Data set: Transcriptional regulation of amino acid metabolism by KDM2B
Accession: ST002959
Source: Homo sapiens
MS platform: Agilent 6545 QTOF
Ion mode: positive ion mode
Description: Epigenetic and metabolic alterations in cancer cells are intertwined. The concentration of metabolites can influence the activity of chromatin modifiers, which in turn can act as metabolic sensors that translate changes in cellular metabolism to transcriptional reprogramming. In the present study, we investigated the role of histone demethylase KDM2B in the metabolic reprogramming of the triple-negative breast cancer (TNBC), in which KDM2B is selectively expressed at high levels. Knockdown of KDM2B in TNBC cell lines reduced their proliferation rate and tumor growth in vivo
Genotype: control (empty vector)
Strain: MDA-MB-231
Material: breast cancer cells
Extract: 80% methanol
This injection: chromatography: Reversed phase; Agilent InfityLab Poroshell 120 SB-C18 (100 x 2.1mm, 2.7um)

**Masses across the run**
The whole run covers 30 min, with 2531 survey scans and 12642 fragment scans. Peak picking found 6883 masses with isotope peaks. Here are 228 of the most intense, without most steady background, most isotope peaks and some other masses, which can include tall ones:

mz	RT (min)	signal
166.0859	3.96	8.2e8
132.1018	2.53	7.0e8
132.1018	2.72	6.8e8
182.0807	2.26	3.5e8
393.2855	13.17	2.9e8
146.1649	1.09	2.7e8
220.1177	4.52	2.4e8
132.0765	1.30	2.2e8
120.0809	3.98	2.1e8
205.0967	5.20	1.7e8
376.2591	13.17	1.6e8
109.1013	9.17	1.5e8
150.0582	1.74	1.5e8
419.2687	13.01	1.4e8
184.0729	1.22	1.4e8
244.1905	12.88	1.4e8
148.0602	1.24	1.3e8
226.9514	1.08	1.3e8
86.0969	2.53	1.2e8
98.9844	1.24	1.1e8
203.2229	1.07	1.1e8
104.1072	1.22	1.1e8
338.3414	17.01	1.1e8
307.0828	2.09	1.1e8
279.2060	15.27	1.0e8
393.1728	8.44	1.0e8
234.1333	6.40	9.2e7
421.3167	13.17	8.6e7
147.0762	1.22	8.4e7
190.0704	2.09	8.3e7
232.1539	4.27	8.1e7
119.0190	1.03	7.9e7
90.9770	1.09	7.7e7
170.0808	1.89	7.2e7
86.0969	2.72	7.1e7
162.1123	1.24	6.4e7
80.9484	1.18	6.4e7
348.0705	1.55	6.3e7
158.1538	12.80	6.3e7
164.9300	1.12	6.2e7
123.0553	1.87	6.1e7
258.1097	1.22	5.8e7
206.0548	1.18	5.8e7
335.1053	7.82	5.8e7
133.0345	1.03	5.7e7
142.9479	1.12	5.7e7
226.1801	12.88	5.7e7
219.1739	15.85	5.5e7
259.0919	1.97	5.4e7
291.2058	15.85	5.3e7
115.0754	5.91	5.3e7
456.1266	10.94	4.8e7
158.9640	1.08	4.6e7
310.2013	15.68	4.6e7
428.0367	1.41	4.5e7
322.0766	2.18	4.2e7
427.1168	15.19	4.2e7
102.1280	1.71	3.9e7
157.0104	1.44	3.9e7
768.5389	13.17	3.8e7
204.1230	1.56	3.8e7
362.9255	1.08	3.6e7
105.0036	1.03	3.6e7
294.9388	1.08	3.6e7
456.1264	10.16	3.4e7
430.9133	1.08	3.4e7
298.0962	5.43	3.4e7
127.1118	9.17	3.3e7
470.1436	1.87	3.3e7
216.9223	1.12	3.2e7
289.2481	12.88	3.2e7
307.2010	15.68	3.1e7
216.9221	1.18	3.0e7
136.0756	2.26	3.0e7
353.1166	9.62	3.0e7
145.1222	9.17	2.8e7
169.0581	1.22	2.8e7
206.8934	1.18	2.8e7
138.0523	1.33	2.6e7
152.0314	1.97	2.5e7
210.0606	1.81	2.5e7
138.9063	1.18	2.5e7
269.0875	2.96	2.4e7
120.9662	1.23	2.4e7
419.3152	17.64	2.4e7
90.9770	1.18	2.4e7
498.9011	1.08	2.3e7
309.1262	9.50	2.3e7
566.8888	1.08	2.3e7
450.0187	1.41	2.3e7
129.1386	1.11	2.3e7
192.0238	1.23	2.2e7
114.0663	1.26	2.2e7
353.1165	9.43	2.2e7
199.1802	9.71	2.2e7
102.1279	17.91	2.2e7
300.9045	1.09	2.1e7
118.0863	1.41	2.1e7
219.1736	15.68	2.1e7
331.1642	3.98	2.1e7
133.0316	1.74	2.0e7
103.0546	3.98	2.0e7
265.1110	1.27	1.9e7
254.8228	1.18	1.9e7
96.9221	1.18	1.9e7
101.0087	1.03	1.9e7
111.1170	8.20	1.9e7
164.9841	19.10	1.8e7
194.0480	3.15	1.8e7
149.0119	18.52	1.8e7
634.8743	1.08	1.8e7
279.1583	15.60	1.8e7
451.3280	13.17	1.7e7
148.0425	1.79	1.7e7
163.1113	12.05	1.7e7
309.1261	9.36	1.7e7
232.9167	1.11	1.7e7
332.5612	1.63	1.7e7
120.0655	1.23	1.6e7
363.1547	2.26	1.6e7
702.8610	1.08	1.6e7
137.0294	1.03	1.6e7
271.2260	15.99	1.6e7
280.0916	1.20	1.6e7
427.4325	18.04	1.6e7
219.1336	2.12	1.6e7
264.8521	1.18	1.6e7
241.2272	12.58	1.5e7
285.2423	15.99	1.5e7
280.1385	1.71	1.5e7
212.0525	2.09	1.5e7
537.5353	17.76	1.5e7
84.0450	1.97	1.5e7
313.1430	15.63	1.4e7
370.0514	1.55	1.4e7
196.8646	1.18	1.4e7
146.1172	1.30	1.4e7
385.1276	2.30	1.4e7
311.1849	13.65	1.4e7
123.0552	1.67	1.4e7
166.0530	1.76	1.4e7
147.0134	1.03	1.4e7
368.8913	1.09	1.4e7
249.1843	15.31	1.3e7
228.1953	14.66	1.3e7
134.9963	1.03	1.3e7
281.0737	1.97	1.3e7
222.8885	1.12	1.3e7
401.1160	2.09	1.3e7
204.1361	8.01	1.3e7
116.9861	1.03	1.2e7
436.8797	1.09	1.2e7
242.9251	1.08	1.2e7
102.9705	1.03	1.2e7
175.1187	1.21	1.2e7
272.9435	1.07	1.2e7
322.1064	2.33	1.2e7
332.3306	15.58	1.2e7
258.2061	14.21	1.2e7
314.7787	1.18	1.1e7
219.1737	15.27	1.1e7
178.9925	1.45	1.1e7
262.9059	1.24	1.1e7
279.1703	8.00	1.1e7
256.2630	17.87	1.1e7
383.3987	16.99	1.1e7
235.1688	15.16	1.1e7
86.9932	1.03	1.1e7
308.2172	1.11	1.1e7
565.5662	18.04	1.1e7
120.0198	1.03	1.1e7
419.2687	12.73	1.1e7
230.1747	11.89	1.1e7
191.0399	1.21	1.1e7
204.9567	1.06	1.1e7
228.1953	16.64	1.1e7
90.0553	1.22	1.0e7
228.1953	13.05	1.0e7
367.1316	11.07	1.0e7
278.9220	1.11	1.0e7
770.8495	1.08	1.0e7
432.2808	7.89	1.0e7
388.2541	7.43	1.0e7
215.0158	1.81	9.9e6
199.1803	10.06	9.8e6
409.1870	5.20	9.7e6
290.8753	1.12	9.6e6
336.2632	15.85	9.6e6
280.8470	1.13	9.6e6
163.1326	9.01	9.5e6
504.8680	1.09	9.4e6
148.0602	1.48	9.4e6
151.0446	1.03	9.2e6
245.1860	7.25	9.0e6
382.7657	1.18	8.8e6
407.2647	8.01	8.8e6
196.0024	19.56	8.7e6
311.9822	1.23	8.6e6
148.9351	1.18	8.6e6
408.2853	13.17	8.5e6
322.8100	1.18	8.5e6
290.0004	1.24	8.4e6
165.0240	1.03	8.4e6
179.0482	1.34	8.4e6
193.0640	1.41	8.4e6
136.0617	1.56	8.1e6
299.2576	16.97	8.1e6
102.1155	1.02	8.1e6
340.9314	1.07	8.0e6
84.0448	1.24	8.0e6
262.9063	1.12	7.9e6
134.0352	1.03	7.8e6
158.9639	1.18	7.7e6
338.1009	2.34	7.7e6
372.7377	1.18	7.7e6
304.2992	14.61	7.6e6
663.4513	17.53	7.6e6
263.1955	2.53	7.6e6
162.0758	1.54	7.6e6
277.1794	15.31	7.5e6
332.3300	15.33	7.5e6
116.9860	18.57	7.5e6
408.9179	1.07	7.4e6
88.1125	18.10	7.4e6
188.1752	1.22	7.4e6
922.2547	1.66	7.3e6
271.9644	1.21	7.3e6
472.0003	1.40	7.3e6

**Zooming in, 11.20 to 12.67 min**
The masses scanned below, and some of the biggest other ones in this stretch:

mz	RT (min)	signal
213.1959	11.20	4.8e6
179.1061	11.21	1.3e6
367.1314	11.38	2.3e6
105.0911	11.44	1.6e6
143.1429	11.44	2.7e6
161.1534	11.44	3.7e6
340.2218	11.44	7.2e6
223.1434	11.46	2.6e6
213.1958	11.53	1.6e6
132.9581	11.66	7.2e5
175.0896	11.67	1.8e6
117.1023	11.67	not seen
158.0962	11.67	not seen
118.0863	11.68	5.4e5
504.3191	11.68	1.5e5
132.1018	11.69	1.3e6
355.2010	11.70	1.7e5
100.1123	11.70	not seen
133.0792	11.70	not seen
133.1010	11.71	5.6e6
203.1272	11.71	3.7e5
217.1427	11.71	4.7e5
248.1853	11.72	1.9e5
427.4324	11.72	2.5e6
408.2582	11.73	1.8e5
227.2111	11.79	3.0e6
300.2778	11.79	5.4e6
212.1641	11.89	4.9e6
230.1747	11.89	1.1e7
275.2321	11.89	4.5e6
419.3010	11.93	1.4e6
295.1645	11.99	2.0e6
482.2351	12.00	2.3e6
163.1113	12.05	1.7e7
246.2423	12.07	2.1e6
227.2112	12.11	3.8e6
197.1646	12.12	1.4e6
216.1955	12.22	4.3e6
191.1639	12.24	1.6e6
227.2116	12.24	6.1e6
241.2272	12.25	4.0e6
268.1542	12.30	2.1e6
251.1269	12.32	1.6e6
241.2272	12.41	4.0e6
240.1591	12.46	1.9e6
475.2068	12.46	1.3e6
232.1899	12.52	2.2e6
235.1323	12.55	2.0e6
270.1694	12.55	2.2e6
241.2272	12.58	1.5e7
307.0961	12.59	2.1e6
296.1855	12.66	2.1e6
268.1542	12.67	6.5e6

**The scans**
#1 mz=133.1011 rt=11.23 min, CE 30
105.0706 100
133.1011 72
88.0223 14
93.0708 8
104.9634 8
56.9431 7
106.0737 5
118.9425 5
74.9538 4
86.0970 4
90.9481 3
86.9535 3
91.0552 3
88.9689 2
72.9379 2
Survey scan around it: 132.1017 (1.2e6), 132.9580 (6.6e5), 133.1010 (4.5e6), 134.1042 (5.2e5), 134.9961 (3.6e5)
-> Composition C10H13+; not identified further.
Assigned peaks:
- 93.0708 = C7H9+ loss of C3H4
- 105.0706 = C8H9+ loss of C2H4
- 133.1011 = C10H13+ precursor

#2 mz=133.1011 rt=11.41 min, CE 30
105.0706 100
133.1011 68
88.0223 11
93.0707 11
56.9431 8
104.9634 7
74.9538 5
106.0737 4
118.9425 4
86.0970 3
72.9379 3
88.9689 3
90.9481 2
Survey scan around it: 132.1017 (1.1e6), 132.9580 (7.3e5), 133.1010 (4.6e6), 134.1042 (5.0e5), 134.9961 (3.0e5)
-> Composition C10H13+; not identified further.
Assigned peaks:
- 93.0707 = C7H9+ loss of C3H4
- 105.0706 = C8H9+ loss of C2H4
- 133.1011 = C10H13+ precursor

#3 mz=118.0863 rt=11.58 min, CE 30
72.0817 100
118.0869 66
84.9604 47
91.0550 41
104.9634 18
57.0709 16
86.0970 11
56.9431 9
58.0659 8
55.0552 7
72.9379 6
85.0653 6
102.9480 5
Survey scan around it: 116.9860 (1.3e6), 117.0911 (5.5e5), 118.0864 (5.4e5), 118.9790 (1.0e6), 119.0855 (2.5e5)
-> Composition C5H12NO2+; not identified further.
Assigned peaks:
- 55.0552 = C4H7+ loss of CH5NO2
- 57.0709 = C4H9+ loss of CH3NO2
- 58.0659 = C3H8N+ loss of C2H4O2
- 72.0817 = C4H10N+ loss of CH2O2
- 118.0869 = C5H12NO2+ precursor

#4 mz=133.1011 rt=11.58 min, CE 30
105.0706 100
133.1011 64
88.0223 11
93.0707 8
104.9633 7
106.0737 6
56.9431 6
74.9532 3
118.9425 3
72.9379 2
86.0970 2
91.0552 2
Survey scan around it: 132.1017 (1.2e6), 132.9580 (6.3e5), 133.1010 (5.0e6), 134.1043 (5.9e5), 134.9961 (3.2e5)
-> Composition C10H13+; not identified further.
Assigned peaks:
- 93.0707 = C7H9+ loss of C3H4
- 105.0706 = C8H9+ loss of C2H4
- 133.1011 = C10H13+ precursor

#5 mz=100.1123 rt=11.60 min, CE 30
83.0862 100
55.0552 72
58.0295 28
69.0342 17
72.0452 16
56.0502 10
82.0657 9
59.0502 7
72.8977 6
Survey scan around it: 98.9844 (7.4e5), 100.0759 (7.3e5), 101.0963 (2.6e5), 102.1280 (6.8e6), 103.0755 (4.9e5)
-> Ion C6H14N+, likely [M+H]+ of C6H13N; structure open.
Assigned peaks:
- 55.0552 = C4H7+ loss of C2H7N
- 56.0502 = C3H6N+ loss of C3H8
- 83.0862 = C6H11+ loss of NH3
Ranked candidates for C6H13N [M+H]+:
- Cyclohexylamine, NC1CCCCC1: 0.27
- something else: 0.73

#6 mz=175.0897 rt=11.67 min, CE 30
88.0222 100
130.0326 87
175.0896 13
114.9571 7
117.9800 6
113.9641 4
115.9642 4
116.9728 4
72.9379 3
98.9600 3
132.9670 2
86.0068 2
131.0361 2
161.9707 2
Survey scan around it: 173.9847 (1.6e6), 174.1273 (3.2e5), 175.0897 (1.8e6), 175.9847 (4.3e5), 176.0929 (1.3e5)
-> Ion C7H15N2OS+, likely [M+H]+ of C7H14N2OS; structure open.
Assigned peaks:
- 88.0222 = C3H6NS+ loss of C4H9NO
- 130.0326 = C5H8NOS+ loss of C2H7N
- 175.0896 = C7H15N2OS+ precursor
Ranked candidates for C7H14N2OS [M+H]+:
- N,N-dimethylmorpholine-4-carbothioamide, CN(C)C(=S)N1CCOCC1: 0.37
- something else: 0.63

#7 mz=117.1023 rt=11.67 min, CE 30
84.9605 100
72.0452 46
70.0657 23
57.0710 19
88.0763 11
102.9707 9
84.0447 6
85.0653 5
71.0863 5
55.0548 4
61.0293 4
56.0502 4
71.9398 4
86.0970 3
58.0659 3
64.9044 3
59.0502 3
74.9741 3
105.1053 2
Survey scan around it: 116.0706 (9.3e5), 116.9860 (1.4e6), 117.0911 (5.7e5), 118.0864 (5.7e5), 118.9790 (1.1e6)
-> Ion C5H13N2O+, likely [M+H]+ of C5H12N2O; structure open.
Assigned peaks:
- 55.0548 = C4H7+ loss of CH6N2O
- 57.0710 = C4H9+ loss of CH4N2O
- 70.0657 = C4H8N+ loss of CH5NO
- 72.0452 = C3H6NO+ loss of C2H7N
- 88.0763 = C4H10NO+ loss of CH3N
Ranked candidates for C5H12N2O [M+H]+:
- Tetramethylurea, CN(C)C(=O)N(C)C: 0.37
- something else: 0.63

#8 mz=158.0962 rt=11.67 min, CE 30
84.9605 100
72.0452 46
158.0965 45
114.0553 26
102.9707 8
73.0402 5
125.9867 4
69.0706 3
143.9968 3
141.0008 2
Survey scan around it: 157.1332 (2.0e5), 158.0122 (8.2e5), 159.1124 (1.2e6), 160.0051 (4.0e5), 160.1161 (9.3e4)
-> Formula: undetermined. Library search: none.

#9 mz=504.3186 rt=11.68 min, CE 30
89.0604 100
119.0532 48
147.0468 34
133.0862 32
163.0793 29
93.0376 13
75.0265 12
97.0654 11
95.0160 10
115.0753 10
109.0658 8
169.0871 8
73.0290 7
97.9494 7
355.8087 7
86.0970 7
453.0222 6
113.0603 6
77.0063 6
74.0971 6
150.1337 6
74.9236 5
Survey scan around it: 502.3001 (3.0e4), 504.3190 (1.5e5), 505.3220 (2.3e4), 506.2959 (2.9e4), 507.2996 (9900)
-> Low-mass fragments fit 169.0871 C9H13O3+, 133.0862 C6H13O3+, 113.0603 C6H9O2+, 109.0658 C7H9O+, 97.0654 C6H9O+, 89.0604 C4H9O2+, 86.0970 C5H12N+, 74.0971 C4H12N+, 73.0290 C3H5O2+. Formula: undetermined. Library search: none.

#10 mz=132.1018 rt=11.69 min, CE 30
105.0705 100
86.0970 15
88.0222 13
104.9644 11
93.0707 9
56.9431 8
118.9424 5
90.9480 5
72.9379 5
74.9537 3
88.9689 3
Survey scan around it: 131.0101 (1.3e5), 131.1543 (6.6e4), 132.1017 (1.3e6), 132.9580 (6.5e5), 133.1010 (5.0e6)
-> Composition C6H14NO2+; not identified further. Some main peaks are unassigned, so the spectrum may be mixed.

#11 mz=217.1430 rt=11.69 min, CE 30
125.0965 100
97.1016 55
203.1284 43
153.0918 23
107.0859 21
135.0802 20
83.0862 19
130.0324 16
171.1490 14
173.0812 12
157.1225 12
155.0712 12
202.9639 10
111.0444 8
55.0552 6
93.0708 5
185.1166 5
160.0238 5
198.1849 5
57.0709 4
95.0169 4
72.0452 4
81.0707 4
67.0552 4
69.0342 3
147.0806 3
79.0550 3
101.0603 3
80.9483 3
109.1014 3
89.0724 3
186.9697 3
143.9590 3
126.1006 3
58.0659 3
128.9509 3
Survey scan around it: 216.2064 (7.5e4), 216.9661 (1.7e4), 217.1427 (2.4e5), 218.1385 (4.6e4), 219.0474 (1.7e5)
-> [M+H]+ of C11H20O4; a weak lead is Dimethyl azelate, COC(=O)CCCCCCCC(=O)OC or something close to it.
Assigned peaks:
- 55.0552 = C4H7+
- 57.0709 = C4H9+
- 83.0862 = C6H11+
- 93.0708 = C7H9+
- 97.1016 = C7H13+
- 107.0859 = C8H11+
- 111.0444 = C6H7O2+
- 125.0965 = C8H13O+ loss of C3H8O3
- 135.0802 = C9H11O+
- 153.0918 = C9H13O2+
- 155.0712 = C8H11O3+
- 157.1225 = C9H17O2+ loss of C2H4O2
- 173.0812 = C8H13O4+ loss of C3H8
- 203.1284 = C10H19O4+ loss of CH2
Ranked candidates for C11H20O4 [M+H]+:
- Dimethyl azelate, COC(=O)CCCCCCCC(=O)OC: 0.40
- 10-Methoxy-10-oxodecanoic acid, COC(=O)CCCCCCCCC(=O)O: 0.04
- something else: 0.56

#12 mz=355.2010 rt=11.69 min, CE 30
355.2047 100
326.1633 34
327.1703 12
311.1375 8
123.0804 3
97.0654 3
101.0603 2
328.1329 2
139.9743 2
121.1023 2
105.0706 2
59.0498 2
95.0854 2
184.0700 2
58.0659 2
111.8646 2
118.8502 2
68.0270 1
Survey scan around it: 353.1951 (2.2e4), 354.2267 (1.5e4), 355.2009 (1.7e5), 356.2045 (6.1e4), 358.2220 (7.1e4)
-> Ion formula probably C21H27N2O3+.
Assigned peaks:
- 58.0659 = C3H8N+
- 59.0498 = C3H7O+
- 95.0854 = C7H11+
- 97.0654 = C6H9O+
- 101.0603 = C5H9O2+
- 105.0706 = C8H9+
- 121.1023 = C9H13+
- 123.0804 = C8H11O+
- 326.1633 = C19H22N2O3+•
- 355.2047 = C21H27N2O3+ precursor

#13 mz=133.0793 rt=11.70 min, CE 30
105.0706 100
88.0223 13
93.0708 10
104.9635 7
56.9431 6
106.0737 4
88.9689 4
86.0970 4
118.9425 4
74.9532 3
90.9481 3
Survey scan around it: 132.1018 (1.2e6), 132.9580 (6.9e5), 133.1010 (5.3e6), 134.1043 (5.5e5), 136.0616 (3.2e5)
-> Ion formula probably C5H13N2S+. Some main peaks are unassigned, so the spectrum may be mixed.

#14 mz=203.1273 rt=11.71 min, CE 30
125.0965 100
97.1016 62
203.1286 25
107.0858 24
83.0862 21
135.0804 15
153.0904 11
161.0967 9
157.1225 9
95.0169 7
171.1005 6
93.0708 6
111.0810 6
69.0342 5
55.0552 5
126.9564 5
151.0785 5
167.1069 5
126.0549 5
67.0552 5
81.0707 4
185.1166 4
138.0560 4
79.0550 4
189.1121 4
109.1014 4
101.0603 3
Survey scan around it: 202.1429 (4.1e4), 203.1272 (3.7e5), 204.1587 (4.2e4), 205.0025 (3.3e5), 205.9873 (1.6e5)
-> Composition C10H19O4+; not identified further. May be an in-source fragment.
Assigned peaks:
- 55.0552 = C4H7+
- 67.0552 = C5H7+
- 69.0342 = C4H5O+
- 81.0707 = C6H9+
- 83.0862 = C6H11+
- 93.0708 = C7H9+
- 97.1016 = C7H13+
- 107.0858 = C8H11+
- 111.0810 = C7H11O+ loss of C3H8O3
- 125.0965 = C8H13O+ loss of C2H6O3
- 135.0804 = C9H11O+
- 157.1225 = C9H17O2+ loss of CH2O2
- 167.1069 = C10H15O2+ loss of 2 H2O
- 203.1286 = C10H19O4+ precursor

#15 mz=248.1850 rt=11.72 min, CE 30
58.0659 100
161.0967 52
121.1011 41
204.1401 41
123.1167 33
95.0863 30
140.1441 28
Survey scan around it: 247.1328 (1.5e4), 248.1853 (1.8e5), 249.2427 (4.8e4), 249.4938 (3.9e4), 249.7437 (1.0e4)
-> Ion formula probably C12H26NO4+. This scan alone may not settle the call.
Assigned peaks:
- 58.0659 = C3H8N+
- 95.0863 = C7H11+
- 121.1011 = C9H13+
- 123.1167 = C9H15+
- 140.1441 = C9H18N+

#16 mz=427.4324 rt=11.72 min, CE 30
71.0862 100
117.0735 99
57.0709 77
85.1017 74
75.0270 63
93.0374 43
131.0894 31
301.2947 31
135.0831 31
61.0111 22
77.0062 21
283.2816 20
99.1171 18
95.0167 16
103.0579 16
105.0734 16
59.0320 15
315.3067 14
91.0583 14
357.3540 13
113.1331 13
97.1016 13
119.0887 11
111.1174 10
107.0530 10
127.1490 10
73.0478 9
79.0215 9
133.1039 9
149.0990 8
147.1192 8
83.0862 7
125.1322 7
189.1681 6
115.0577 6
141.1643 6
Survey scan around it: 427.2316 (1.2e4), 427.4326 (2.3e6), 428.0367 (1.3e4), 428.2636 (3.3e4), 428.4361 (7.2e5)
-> Low-mass fragments fit 141.1643 C10H21+, 127.1490 C9H19+, 113.1331 C8H17+, 111.1174 C8H15+, 99.1171 C7H15+, 97.1016 C7H13+, 85.1017 C6H13+, 83.0862 C6H11+, 71.0862 C5H11+. Formula: undetermined. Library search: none.

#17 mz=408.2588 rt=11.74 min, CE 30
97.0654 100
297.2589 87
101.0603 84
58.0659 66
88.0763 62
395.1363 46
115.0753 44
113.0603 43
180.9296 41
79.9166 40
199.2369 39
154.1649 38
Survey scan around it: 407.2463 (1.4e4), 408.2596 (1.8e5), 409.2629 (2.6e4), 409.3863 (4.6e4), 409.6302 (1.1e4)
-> Ion formula probably C19H38NO8+. This scan alone may not settle the call.
Assigned peaks:
- 58.0659 = C3H8N+
- 88.0763 = C4H10NO+
- 97.0654 = C6H9O+
- 101.0603 = C5H9O2+
- 113.0603 = C6H9O2+
- 115.0753 = C6H11O2+

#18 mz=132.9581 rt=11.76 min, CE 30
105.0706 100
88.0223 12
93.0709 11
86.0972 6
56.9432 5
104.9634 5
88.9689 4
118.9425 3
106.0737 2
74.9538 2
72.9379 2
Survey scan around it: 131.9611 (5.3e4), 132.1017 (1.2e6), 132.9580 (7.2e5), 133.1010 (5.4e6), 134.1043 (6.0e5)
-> Formula: undetermined. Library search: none. The spectrum may be mixed.

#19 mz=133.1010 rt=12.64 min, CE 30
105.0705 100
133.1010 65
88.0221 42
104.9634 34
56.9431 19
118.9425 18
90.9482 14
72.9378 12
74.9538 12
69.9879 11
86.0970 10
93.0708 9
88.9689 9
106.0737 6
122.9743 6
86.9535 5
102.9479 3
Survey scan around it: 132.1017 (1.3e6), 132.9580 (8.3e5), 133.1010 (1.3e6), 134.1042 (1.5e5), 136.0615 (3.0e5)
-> Precursor loses C2H4 to 105.0705. Low-mass fragments fit 105.0705 C8H9+, 93.0708 C7H9+. Formula: undetermined. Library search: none.

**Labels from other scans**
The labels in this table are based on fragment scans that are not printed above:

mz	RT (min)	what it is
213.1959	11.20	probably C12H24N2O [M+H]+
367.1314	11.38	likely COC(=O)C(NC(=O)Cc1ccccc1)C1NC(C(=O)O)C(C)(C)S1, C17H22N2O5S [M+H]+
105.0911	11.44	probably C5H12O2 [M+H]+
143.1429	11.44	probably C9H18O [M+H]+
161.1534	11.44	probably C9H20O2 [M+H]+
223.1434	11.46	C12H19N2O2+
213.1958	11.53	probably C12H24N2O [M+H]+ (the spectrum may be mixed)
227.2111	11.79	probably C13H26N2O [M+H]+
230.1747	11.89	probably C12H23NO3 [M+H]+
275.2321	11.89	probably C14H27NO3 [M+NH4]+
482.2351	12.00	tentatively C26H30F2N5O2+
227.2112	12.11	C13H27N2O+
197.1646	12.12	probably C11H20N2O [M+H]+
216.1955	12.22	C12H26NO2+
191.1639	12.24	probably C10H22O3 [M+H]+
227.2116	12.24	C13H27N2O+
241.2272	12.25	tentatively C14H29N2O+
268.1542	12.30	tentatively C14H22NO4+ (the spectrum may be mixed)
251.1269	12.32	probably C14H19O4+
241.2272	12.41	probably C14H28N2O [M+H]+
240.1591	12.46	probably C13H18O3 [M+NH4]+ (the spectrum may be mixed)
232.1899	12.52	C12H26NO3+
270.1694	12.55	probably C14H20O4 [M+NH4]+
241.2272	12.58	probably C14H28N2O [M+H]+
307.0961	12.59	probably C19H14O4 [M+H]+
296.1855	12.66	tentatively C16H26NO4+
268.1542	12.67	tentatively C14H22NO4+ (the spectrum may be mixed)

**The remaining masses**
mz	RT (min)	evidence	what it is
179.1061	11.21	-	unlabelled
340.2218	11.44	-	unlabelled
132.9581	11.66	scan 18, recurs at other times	unlabelled (perhaps background, or a peak's tail)
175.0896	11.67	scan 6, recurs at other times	probably C7H14N2OS [M+H]+ (perhaps background, or a peak's tail)
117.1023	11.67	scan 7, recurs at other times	probably C5H12N2O [M+H]+ (not in the survey scan, so doubtful) (perhaps background, or a peak's tail)
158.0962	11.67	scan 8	unlabelled
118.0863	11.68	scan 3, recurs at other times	C5H12NO2+ (perhaps background, or a peak's tail)
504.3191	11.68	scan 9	unlabelled
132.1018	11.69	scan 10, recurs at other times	probably C6H14NO2+ (the spectrum may be mixed) (perhaps background, or a peak's tail)
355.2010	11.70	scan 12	tentatively C21H27N2O3+
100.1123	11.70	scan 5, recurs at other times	probably C6H13N [M+H]+ (not in the survey scan, so doubtful) (perhaps background, or a peak's tail)
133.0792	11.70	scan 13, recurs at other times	tentatively C5H13N2S+ (the spectrum may be mixed) (not in the survey scan, so doubtful) (perhaps background, or a peak's tail)
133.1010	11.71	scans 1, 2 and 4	C10H13+
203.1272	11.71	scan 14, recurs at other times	C10H19O4+ (perhaps background, or a peak's tail)
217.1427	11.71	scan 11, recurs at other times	tentatively Dimethyl azelate or an isomer, C11H20O4 [M+H]+ (perhaps background, or a peak's tail)
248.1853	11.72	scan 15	tentatively C12H26NO4+
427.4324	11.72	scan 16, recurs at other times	unlabelled (perhaps background, or a peak's tail)
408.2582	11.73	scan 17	tentatively C19H38NO8+
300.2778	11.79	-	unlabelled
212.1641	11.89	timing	probably [M+H-H2O]+ of the molecule that gives 230.1747 (C12H23NO3)
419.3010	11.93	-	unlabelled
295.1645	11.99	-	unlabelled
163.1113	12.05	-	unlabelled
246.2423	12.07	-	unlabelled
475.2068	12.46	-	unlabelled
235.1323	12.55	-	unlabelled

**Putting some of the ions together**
- At 11.89 min, 2 masses probably come from one molecule, C12H23NO3: 230.1747 [M+H]+ and 212.1641 [M+H-H2O]+.